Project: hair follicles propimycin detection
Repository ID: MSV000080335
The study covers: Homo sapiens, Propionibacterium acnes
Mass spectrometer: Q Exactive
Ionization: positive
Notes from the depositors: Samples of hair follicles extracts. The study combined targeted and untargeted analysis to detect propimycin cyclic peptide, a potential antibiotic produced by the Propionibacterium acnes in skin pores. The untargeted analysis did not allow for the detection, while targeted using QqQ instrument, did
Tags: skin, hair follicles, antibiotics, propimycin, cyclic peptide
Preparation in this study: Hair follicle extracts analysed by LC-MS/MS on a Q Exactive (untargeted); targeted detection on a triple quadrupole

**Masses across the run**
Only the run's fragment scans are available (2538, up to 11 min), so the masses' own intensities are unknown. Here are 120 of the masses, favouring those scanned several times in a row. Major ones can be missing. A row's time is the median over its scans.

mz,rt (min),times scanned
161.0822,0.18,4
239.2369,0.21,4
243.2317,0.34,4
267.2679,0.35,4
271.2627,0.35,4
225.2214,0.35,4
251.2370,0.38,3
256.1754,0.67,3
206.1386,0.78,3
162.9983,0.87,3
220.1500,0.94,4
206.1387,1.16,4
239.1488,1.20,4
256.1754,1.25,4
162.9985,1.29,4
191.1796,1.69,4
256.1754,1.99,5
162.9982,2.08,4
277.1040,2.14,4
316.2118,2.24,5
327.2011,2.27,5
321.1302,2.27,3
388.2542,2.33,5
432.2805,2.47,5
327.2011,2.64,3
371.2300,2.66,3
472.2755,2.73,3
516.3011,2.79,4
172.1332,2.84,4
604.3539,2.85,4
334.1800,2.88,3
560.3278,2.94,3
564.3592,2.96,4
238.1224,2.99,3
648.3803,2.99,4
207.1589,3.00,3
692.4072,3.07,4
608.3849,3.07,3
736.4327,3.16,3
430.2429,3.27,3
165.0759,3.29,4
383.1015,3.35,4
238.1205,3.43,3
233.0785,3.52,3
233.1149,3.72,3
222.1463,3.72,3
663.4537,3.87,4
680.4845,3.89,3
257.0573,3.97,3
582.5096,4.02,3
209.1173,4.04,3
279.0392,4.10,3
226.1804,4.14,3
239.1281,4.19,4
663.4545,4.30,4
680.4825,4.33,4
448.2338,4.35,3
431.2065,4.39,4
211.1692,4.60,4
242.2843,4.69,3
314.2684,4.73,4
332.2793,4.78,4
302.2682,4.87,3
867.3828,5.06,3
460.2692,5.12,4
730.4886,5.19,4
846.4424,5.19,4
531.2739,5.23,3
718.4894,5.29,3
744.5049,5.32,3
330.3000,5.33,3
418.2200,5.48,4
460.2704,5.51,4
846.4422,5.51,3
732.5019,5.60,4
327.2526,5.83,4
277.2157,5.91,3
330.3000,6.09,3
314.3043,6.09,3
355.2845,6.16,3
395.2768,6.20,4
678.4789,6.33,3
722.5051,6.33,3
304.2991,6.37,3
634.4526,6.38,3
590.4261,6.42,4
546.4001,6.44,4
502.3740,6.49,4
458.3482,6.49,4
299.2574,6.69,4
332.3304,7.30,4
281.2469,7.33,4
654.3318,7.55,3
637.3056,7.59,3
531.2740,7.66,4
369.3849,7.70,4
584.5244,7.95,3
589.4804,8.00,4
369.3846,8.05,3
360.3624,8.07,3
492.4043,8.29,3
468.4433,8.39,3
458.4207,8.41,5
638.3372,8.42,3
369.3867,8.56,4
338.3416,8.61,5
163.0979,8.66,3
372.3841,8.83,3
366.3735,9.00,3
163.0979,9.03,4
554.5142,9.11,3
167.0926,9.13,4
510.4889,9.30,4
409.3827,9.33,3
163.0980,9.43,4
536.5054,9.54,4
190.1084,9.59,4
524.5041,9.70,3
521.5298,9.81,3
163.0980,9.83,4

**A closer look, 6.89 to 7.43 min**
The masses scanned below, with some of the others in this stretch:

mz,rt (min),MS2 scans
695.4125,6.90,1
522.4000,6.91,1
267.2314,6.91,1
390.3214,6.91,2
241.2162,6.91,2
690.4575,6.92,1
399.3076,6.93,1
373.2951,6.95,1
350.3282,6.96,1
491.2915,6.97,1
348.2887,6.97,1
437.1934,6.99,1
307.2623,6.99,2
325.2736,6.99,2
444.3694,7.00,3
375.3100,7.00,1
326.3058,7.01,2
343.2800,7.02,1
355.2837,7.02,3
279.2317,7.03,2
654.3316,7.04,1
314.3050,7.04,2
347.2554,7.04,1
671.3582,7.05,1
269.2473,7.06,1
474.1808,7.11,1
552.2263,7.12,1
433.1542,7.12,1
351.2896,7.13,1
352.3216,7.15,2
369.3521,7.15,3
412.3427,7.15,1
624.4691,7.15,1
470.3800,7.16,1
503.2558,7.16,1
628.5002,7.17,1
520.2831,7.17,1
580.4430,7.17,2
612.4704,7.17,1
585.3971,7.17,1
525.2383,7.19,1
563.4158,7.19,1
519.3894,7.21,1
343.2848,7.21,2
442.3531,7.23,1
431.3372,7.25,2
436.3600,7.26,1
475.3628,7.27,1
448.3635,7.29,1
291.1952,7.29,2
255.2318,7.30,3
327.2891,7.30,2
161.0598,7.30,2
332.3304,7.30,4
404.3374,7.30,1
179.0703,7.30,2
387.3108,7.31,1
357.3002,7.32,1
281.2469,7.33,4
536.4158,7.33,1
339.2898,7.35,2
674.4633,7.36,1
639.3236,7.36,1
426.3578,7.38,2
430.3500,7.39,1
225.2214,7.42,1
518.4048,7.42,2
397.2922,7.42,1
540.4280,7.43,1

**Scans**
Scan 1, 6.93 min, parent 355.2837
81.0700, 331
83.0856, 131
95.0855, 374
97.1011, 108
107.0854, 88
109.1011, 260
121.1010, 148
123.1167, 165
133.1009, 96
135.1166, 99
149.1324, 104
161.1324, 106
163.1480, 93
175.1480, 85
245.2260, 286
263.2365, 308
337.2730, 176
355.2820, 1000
C21H39O4+; most likely C21H38O4 as [M+H]+. No structure assigned.
Peaks: 81.0700: C6H9+ | 83.0856: C6H11+ | 95.0855: C7H11+ | 97.1011: C7H13+ | 107.0854: C8H11+ | 109.1011: C8H13+ | 133.1009: C10H13+ | 149.1324: C11H17+ | 161.1324: C12H17+ | 163.1480: C12H19+ | 175.1480: C13H19+ | 245.2260: C18H29+ | 263.2365: C18H31O+ (loss of C3H8O3) | 337.2730: C21H37O3+ (loss of H2O) | 355.2820: C21H39O4+ (precursor)

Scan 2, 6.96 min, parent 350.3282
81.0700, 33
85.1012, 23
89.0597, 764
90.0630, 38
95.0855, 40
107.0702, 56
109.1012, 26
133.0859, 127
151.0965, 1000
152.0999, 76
[M+NH4]+ of C19H40O4; a weak lead is 2-[2-(2-tridecoxyethoxy)ethoxy]ethanol, CCCCCCCCCCCCCOCCOCCOCCO or something close to it. Class: Organooxygen compounds.
Peaks: 95.0855: C7H11+ | 107.0702: C4H11O3+ | 151.0965: C6H15O4+

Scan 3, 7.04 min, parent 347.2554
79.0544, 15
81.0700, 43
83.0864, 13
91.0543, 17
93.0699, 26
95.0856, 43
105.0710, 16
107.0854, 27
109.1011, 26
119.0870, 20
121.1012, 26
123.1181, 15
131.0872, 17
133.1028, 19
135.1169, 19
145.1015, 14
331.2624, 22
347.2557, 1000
The ion is C22H35O3+.
Peaks: 79.0544: C6H7+ | 81.0700: C6H9+ | 83.0864: C6H11+ | 91.0543: C7H7+ | 93.0699: C7H9+ | 95.0856: C7H11+ | 107.0854: C8H11+ | 109.1011: C8H13+ | 145.1015: C11H13+ | 347.2557: C22H35O3+ (precursor)

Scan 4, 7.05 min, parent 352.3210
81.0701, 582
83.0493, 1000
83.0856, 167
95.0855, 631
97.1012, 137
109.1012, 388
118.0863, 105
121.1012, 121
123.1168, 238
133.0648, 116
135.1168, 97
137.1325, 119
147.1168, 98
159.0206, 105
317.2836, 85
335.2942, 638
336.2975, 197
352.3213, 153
The ion is C22H42NO2+.
Peaks: 81.0701: C6H9+ | 83.0493: C5H7O+ | 83.0856: C6H11+ | 95.0855: C7H11+ | 97.1012: C7H13+ | 109.1012: C8H13+ | 133.0648: C9H9O+ | 137.1325: C10H17+ | 147.1168: C11H15+ | 317.2836: C22H37O+ (loss of H2O + NH3) | 335.2942: C22H39O2+ (loss of NH3) | 352.3213: C22H42NO2+ (precursor)

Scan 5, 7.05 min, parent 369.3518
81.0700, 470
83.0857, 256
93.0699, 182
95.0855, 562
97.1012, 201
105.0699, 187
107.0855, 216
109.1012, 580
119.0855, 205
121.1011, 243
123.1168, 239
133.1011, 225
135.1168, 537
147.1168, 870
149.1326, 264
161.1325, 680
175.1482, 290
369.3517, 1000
The ion is C27H45+. Class: Steroids and steroid derivatives.
Peaks: 81.0700: C6H9+ | 83.0857: C6H11+ | 93.0699: C7H9+ | 95.0855: C7H11+ | 97.1012: C7H13+ | 105.0699: C8H9+ | 107.0855: C8H11+ | 109.1012: C8H13+ | 119.0855: C9H11+ | 133.1011: C10H13+ | 147.1168: C11H15+ | 149.1326: C11H17+ | 161.1325: C12H17+ | 175.1482: C13H19+ | 369.3517: C27H45+ (precursor)

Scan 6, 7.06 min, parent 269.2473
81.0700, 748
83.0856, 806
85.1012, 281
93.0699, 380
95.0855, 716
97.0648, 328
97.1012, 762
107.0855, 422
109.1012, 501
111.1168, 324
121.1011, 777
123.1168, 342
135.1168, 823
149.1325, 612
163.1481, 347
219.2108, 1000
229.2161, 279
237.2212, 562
The ion is C17H33O2+.
Structure candidates for C17H34O3 [M+H-H2O]+, most likely first: methyl 7-hydroxyhexadecanoate, CCCCCCCCCC(O)CCCCCC(=O)OC: 7% | methyl 10-hydroxyhexadecanoate, CCCCCCC(O)CCCCCCCCC(=O)OC: 7% | methyl 8-hydroxyhexadecanoate, CCCCCCCCC(O)CCCCCCC(=O)OC: 6% | methyl 6-hydroxyhexadecanoate, CCCCCCCCCCC(O)CCCCC(=O)OC: 5% | methyl 9-hydroxyhexadecanoate, CCCCCCCC(O)CCCCCCCC(=O)OC: 3% | other: 72%
Peaks: 81.0700: C6H9+ | 83.0856: C6H11+ | 85.1012: C6H13+ | 93.0699: C7H9+ | 95.0855: C7H11+ | 97.0648: C6H9O+ | 97.1012: C7H13+ | 107.0855: C8H11+ | 109.1012: C8H13+ | 111.1168: C8H15+ | 219.2108: C16H27+ | 229.2161: C14H29O2+ (loss of C3H4) | 237.2212: C16H29O+ (loss of CH4O)

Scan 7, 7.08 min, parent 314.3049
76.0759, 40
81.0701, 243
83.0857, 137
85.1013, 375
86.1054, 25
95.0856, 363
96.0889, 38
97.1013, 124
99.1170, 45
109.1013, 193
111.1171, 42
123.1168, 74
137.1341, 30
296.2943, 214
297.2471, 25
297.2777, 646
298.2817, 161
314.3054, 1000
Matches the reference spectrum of Heptadecanoyl Ethanolamide. Formula C19H39NO2, ion [M+H]+, structure CCCCCCCCCCCCCCCCC(=O)NCCO. Branching and double-bond position are not determined by this spectrum.
Peaks: 76.0759: C3H10NO+ | 81.0701: C6H9+ | 83.0857: C6H11+ | 85.1013: C6H13+ | 95.0856: C7H11+ | 97.1013: C7H13+ | 109.1013: C8H13+ | 111.1171: C8H15+ | 296.2943: C19H38NO+ (loss of H2O) | 297.2777: C19H37O2+ (loss of NH3) | 314.3054: C19H40NO2+ (precursor)

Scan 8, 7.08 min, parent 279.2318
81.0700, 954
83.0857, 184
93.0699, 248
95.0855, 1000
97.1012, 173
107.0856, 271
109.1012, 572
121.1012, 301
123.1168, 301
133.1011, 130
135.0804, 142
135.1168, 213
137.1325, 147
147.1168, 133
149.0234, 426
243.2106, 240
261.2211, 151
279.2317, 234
The ion is C18H31O2+.
Peaks: 81.0700: C6H9+ | 83.0857: C6H11+ | 93.0699: C7H9+ | 95.0855: C7H11+ | 97.1012: C7H13+ | 107.0856: C8H11+ | 109.1012: C8H13+ | 133.1011: C10H13+ | 135.0804: C9H11O+ | 137.1325: C10H17+ | 147.1168: C11H15+ | 243.2106: C18H27+ (loss of 2 H2O) | 261.2211: C18H29O+ (loss of H2O) | 279.2317: C18H31O2+ (precursor)

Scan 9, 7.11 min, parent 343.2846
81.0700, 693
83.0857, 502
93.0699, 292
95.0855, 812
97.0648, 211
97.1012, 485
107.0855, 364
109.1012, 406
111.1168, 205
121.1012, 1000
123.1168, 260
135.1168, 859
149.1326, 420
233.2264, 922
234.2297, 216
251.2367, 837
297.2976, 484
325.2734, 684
[M+H]+ of MG 17:1, C20H38O4.
Peaks: 81.0700: C6H9+ | 83.0857: C6H11+ | 93.0699: C7H9+ | 95.0855: C7H11+ | 97.0648: C6H9O+ | 97.1012: C7H13+ | 107.0855: C8H11+ | 109.1012: C8H13+ | 111.1168: C8H15+ | 149.1326: C11H17+ | 233.2264: C17H29+ | 251.2367: C17H31O+ (loss of C3H8O3) | 325.2734: C20H37O3+ (loss of H2O)

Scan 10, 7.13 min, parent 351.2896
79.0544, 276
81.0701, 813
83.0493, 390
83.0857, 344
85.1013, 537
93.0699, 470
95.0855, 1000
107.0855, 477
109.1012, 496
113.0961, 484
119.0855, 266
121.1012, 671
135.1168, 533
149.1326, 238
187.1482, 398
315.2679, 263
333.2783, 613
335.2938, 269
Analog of FA 20:2; mass difference +42.0106, +C2H2O. 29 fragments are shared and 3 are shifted. That gives C22H38O3 ([M+H]+). The formula is firmer than the structure.
Peaks: 79.0544: C6H7+ | 81.0701: C6H9+ | 83.0493: C5H7O+ | 83.0857: C6H11+ | 85.1013: C6H13+ | 93.0699: C7H9+ | 95.0855: C7H11+ | 107.0855: C8H11+ | 109.1012: C8H13+ | 119.0855: C9H11+ | 149.1326: C11H17+ | 315.2679: C22H35O+ (loss of 2 H2O) | 333.2783: C22H37O2+ (loss of H2O)

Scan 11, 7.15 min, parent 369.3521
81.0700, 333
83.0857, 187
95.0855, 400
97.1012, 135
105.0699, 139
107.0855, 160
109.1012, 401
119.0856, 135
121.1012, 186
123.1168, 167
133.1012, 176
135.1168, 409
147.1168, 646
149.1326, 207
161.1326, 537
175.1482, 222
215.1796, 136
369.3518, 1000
The ion is C27H45+. Class: Steroids and steroid derivatives.
Peaks: 81.0700: C6H9+ | 83.0857: C6H11+ | 95.0855: C7H11+ | 97.1012: C7H13+ | 105.0699: C8H9+ | 107.0855: C8H11+ | 109.1012: C8H13+ | 119.0856: C9H11+ | 133.1012: C10H13+ | 147.1168: C11H15+ | 149.1326: C11H17+ | 161.1326: C12H17+ | 175.1482: C13H19+ | 215.1796: C16H23+ | 369.3518: C27H45+ (precursor)

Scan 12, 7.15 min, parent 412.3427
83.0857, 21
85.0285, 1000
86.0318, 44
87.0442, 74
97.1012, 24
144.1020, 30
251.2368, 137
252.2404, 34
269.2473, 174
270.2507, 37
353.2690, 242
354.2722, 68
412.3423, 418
CAR 17:1, C24H45NO4, [M+H]+; acylcarnitine by its class-specific fragments.
Peaks: 85.0285: C4H5O2+ | 87.0442: C4H7O2+ | 251.2368: C17H31O+ | 269.2473: C17H33O2+ | 353.2690: C21H37O4+ (loss of C3H9N) | 412.3423: C24H46NO4+ (precursor)

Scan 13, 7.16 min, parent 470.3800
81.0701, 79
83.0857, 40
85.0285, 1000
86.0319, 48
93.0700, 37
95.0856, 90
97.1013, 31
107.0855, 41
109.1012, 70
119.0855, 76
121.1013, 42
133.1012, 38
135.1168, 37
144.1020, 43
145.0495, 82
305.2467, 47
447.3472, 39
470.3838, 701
The ion is C27H52NO5+. Class: Fatty Acyls.
Peaks: 81.0701: C6H9+ | 83.0857: C6H11+ | 85.0285: C4H5O2+ | 95.0856: C7H11+ | 107.0855: C8H11+ | 109.1012: C8H13+ | 119.0855: C9H11+ | 144.1020: C7H14NO2+ | 145.0495: C6H9O4+ | 470.3838: C27H52NO5+ (precursor)

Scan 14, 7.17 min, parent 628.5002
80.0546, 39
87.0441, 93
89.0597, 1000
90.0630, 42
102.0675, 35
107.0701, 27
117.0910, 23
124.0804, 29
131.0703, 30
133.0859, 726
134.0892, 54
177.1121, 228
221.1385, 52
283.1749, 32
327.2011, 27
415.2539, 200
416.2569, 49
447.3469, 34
C32H70NO10+; most likely C32H66O10 as [M+NH4]+. No structure assigned. Class: Organooxygen compounds.
Structure candidates for C32H66O10 [M+NH4]+, most likely first: CCCCCCCCCCCCCCOCCOCCOCCOCCOCCOCCOCCOCCOCCO: 50% | other: 50%
Peaks: 87.0441: C4H7O2+ | 89.0597: C4H9O2+ | 133.0859: C6H13O3+ | 177.1121: C8H17O4+ | 221.1385: C10H21O5+ | 415.2539: C18H39O10+

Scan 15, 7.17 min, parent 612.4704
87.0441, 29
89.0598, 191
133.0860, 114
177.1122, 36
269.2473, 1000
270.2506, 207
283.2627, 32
C31H66NO10+; most likely C31H62O10 as [M+NH4]+. No structure assigned. Class: Fatty Acyls.
Structure candidates for C31H62O10 [M+NH4]+, most likely first: CCCCCCCCCCCCCCC(=O)OCCOCCOCCOCCOCCOCCOCCOCCO (in silico): 17% | CC(C)CCCCCCCCCCCC(=O)OCCOCCOCCOCCOCCOCCOCCOCCO (in silico): 3% | other: 80%
Peaks: 89.0598: C4H9O2+ | 133.0860: C6H13O3+ | 269.2473: C17H33O2+

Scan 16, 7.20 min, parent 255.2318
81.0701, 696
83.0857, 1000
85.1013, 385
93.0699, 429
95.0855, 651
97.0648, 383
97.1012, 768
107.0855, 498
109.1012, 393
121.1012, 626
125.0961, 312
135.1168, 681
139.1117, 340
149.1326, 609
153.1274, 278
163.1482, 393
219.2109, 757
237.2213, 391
The ion is C16H31O2+. Class: Fatty Acyls.
Peaks: 81.0701: C6H9+ | 83.0857: C6H11+ | 85.1013: C6H13+ | 93.0699: C7H9+ | 95.0855: C7H11+ | 97.0648: C6H9O+ | 97.1012: C7H13+ | 107.0855: C8H11+ | 109.1012: C8H13+ | 125.0961: C8H13O+ | 139.1117: C9H15O+ | 153.1274: C10H17O+ | 219.2109: C16H27+ (loss of 2 H2O) | 237.2213: C16H29O+ (loss of H2O)

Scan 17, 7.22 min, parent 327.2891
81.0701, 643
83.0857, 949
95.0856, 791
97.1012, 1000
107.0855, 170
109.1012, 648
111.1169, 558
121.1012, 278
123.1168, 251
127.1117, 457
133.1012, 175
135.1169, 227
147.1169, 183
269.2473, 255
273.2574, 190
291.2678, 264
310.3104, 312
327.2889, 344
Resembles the [M+H]+ spectrum of Lactobacillic acid (CCCCCCC1CC1CCCCCCCCCC(=O)O, m/z 297.2788); the precursor differs by +CH2O. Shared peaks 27, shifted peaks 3. Formula C20H38O3, [M+H]+. Treat the relationship as a lead only.
Peaks: 81.0701: C6H9+ | 83.0857: C6H11+ | 95.0856: C7H11+ | 97.1012: C7H13+ | 107.0855: C8H11+ | 109.1012: C8H13+ | 111.1169: C8H15+ | 127.1117: C8H15O+ | 291.2678: C20H35O+ (loss of 2 H2O) | 327.2889: C20H39O3+ (precursor)

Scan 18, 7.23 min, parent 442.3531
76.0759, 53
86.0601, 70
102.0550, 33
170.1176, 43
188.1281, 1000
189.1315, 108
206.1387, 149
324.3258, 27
C25H48NO5+; most likely C25H47NO5 as [M+H]+. No structure assigned. Class: Fatty Acyls.
Peaks: 76.0759: C3H10NO+ | 86.0601: C4H8NO+ | 170.1176: C9H16NO2+ | 188.1281: C9H18NO3+ | 206.1387: C9H20NO4+

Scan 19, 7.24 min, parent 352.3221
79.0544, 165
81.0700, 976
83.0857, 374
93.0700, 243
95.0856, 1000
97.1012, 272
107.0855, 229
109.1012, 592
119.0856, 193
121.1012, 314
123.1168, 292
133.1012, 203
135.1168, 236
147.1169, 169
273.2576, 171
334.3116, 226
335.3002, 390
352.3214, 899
The ion is C22H42NO2+.
Peaks: 79.0544: C6H7+ | 81.0700: C6H9+ | 83.0857: C6H11+ | 93.0700: C7H9+ | 95.0856: C7H11+ | 97.1012: C7H13+ | 107.0855: C8H11+ | 109.1012: C8H13+ | 119.0856: C9H11+ | 133.1012: C10H13+ | 147.1169: C11H15+ | 273.2576: C20H33+ | 334.3116: C22H40NO+ (loss of H2O) | 352.3214: C22H42NO2+ (precursor)

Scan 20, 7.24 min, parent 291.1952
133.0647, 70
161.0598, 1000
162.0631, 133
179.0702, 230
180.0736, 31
[M+H]+ of Octinoxate (C18H26O3); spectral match. C(=O)(C=Cc1ccc(OC)cc1)OCC(CC)CCCC.
Peaks: 133.0647: C9H9O+ (piece *C=Cc1ccc(OC)cc1) | 161.0598: C10H9O2+ (piece *C(=O)C=Cc1ccc(OC)cc1) | 179.0702: C10H11O3+ (piece *OC(=O)C=Cc1ccc(OC)cc1)

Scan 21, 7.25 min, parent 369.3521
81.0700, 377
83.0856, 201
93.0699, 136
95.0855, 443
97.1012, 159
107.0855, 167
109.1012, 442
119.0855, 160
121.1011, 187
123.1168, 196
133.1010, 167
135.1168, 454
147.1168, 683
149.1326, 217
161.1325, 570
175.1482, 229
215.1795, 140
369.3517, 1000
Formula only (level 4): ion C27H45+; adduct uncertain.
Peaks: 81.0700: C6H9+ | 83.0856: C6H11+ | 93.0699: C7H9+ | 95.0855: C7H11+ | 97.1012: C7H13+ | 107.0855: C8H11+ | 109.1012: C8H13+ | 119.0855: C9H11+ | 133.1010: C10H13+ | 147.1168: C11H15+ | 149.1326: C11H17+ | 161.1325: C12H17+ | 175.1482: C13H19+ | 215.1795: C16H23+ | 369.3517: C27H45+ (precursor)

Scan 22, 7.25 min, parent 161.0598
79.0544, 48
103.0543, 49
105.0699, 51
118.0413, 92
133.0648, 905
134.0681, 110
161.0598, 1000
The ion is C10H9O2+. May be an in-source fragment.
Peaks: 79.0544: C6H7+ (loss of C4H2O2) | 103.0543: C8H7+ (loss of C2H2O2) | 105.0699: C8H9+ (loss of C2O2) | 118.0413: C8H6O+• | 133.0648: C9H9O+ (loss of CO) | 161.0598: C10H9O2+ (precursor)

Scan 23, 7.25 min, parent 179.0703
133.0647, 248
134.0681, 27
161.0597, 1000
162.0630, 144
The ion is C10H11O3+. Class: Cinnamic acids and derivatives. May be an in-source fragment.
Peaks: 133.0647: C9H9O+ (loss of CH2O2) | 161.0597: C10H9O2+ (loss of H2O)

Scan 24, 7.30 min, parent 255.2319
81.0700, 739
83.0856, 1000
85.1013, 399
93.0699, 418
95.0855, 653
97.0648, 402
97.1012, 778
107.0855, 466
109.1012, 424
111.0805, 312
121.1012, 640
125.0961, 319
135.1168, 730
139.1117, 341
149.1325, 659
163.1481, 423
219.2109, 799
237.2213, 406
The ion is C16H31O2+. Class: Fatty Acyls.
Peaks: 81.0700: C6H9+ | 83.0856: C6H11+ | 85.1013: C6H13+ | 93.0699: C7H9+ | 95.0855: C7H11+ | 97.0648: C6H9O+ | 97.1012: C7H13+ | 107.0855: C8H11+ | 109.1012: C8H13+ | 111.0805: C7H11O+ | 125.0961: C8H13O+ | 139.1117: C9H15O+ | 219.2109: C16H27+ (loss of 2 H2O) | 237.2213: C16H29O+ (loss of H2O)

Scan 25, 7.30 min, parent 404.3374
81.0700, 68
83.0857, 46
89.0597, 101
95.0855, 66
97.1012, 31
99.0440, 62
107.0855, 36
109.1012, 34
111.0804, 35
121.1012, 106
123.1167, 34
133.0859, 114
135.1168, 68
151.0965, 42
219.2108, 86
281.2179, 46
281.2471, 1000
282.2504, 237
Ion formula probably C22H46NO5+. This ion alone may not settle the call. Much of the strong signal is not assigned to this ion.

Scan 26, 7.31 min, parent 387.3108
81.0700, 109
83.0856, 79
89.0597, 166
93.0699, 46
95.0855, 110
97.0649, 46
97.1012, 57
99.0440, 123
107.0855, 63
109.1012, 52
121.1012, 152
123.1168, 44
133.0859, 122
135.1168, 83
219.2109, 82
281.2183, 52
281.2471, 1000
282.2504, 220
C22H43O5+; most likely C22H42O5 as [M+H]+. No structure assigned. Class: Fatty Acyls.
Structure candidates for C22H42O5 [M+H]+, most likely first: CCCCCCC=CCCCCCCCC(=O)OCCOCCOCCO (in silico): 16% | other: 84%
Peaks: 81.0700: C6H9+ | 83.0856: C6H11+ | 93.0699: C7H9+ | 95.0855: C7H11+ | 97.0649: C6H9O+ | 97.1012: C7H13+ | 99.0440: C5H7O2+ | 107.0855: C8H11+ | 109.1012: C8H13+ | 281.2471: C18H33O2+

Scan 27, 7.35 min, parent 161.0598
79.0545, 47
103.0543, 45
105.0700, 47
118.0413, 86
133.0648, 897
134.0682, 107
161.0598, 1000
The ion is C10H9O2+. May be an in-source fragment.
Peaks: 79.0545: C6H7+ (loss of C4H2O2) | 103.0543: C8H7+ (loss of C2H2O2) | 105.0700: C8H9+ (loss of C2O2) | 133.0648: C9H9O+ (loss of CO) | 161.0598: C10H9O2+ (precursor)

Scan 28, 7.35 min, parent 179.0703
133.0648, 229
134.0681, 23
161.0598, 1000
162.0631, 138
The ion is C10H11O3+. Class: Cinnamic acids and derivatives. May be an in-source fragment.
Peaks: 133.0648: C9H9O+ (loss of CH2O2) | 161.0598: C10H9O2+ (loss of H2O)

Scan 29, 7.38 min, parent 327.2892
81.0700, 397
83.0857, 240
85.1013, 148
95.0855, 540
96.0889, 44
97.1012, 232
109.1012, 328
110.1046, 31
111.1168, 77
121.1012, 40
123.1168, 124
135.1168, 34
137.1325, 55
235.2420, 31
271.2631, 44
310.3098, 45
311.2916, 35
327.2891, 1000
The ion is C20H39O3+.
Peaks: 81.0700: C6H9+ | 83.0857: C6H11+ | 85.1013: C6H13+ | 95.0855: C7H11+ | 97.1012: C7H13+ | 109.1012: C8H13+ | 111.1168: C8H15+ | 137.1325: C10H17+ | 235.2420: C17H31+ (loss of C3H8O3) | 271.2631: C17H35O2+ (loss of C3H4O) | 327.2891: C20H39O3+ (precursor)

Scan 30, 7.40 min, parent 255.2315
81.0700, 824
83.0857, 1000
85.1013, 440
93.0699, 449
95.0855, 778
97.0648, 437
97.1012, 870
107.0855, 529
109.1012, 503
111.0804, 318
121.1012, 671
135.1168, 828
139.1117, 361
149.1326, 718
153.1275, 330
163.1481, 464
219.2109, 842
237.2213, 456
The ion is C16H31O2+. Class: Fatty Acyls.
Peaks: 81.0700: C6H9+ | 83.0857: C6H11+ | 85.1013: C6H13+ | 93.0699: C7H9+ | 95.0855: C7H11+ | 97.0648: C6H9O+ | 97.1012: C7H13+ | 107.0855: C8H11+ | 109.1012: C8H13+ | 111.0804: C7H11O+ | 139.1117: C9H15O+ | 153.1275: C10H17O+ | 219.2109: C16H27+ (loss of 2 H2O) | 237.2213: C16H29O+ (loss of H2O)

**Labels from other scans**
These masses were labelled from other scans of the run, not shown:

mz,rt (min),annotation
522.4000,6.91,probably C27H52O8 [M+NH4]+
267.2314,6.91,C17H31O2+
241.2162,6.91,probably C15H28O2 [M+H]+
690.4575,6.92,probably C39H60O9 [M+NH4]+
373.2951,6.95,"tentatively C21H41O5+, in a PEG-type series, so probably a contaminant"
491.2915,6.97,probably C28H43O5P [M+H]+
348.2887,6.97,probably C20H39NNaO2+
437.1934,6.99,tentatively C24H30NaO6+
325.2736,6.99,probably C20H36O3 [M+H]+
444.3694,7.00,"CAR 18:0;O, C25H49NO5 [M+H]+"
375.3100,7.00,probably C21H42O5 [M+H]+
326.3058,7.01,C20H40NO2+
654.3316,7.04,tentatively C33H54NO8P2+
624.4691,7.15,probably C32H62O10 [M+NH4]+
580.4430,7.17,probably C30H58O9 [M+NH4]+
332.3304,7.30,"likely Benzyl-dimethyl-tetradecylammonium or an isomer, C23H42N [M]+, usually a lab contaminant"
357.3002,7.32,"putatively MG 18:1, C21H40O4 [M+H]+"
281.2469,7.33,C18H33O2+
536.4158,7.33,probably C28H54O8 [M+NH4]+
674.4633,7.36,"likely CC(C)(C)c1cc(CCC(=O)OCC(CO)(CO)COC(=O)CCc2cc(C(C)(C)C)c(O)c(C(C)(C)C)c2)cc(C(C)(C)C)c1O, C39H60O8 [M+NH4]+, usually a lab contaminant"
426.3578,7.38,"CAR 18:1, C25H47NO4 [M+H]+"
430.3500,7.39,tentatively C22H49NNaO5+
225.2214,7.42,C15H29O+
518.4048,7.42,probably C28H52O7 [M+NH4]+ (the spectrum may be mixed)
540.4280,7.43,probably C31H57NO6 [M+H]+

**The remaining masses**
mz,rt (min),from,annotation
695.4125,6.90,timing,probably [M+Na]+ of the molecule that gives 690.4575 (C39H60O9)
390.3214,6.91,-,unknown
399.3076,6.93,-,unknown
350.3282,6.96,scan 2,"tentatively 2-[2-(2-tridecoxyethoxy)ethoxy]ethanol or an isomer, C19H40O4 [M+NH4]+, usually a lab contaminant"
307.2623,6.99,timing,probably [M+H-H2O]+ of the molecule that gives 325.2736 (C20H36O3)
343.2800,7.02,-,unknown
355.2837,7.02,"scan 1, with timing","probably C21H38O4 [M+H]+, though it may just be [M+Na]+ of the molecule that gives 350.3282 (tentatively 2-[2-(2-tridecoxyethoxy)ethoxy]ethanol or an isomer), usually a lab contaminant"
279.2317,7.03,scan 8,C18H31O2+
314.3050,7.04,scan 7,"putatively Heptadecanoyl Ethanolamide or an isomer, C19H39NO2 [M+H]+"
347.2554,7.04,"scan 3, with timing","C22H35O3+, though it may just be [M+Na]+ of the molecule that gives 325.2736 (C20H36O3)"
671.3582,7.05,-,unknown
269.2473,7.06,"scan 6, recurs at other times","C17H33O2+ (perhaps background, or a peak's tail)"
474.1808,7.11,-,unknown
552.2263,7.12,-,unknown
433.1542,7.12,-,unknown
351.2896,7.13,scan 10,probably C22H38O3 [M+H]+
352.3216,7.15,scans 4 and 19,C22H42NO2+
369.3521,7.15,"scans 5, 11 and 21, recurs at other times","C27H45+ (perhaps background, or a peak's tail)"
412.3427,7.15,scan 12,"CAR 17:1, C24H45NO4 [M+H]+"
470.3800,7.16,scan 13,C27H52NO5+
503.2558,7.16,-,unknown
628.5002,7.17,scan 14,probably C32H66O10 [M+NH4]+
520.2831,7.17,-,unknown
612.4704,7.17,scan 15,probably C31H62O10 [M+NH4]+
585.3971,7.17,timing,probably [M+Na]+ of the molecule that gives 580.4430 (C30H58O9)
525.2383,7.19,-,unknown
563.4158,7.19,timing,probably [M+H]+ of the molecule that gives 580.4430 (C30H58O9)
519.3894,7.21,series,"likely a PEG-type polymer or detergent, one of a series 44.026 Da apart in neutral mass"
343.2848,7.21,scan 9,"MG 17:1, C20H38O4 [M+H]+, though it lies in a PEG-type series"
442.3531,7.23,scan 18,probably C25H47NO5 [M+H]+
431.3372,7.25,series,"likely a PEG-type polymer or detergent, one of a series 44.026 Da apart in neutral mass"
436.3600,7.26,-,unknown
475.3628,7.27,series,"likely a PEG-type polymer or detergent, one of a series 44.026 Da apart in neutral mass"
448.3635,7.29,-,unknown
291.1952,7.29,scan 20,"putatively Octinoxate, C18H26O3 [M+H]+, usually a lab contaminant"
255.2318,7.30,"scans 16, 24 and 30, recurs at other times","C16H31O2+ (perhaps background, or a peak's tail)"
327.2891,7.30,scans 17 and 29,probably C20H38O3 [M+H]+
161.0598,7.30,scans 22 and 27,C10H9O2+
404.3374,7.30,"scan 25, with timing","probably [M+NH4]+ of the molecule that gives 387.3108 (C22H42O5), in a PEG-type series, so probably a contaminant"
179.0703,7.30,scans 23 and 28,C10H11O3+
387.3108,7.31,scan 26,"probably C22H42O5 [M+H]+, in a PEG-type series, so probably a contaminant"
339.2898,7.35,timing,probably [M+H-H2O]+ of the molecule that gives 357.3002 (putatively MG 18:1)
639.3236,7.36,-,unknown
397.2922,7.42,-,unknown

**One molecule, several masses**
- At 6.92 min, 2 masses probably come from one molecule, C39H60O9: 690.4575 [M+NH4]+ and 695.4125 [M+Na]+.
- At 6.99 min, 2 masses probably come from one molecule, C20H36O3: 325.2736 [M+H]+ and 307.2623 [M+H-H2O]+.
- At 7.17 min, 3 masses probably come from one molecule, C30H58O9: 580.4430 [M+NH4]+, 563.4158 [M+H]+ and 585.3971 [M+Na]+.
- At 7.31 min, 2 masses probably come from one molecule, C22H42O5, in a PEG-type series, so probably a contaminant: 387.3108 [M+H]+ and 404.3374 [M+NH4]+.
- At 7.32 min, 2 masses probably come from one molecule, putatively MG 18:1 (C21H40O4): 357.3002 [M+H]+ and 339.2898 [M+H-H2O]+.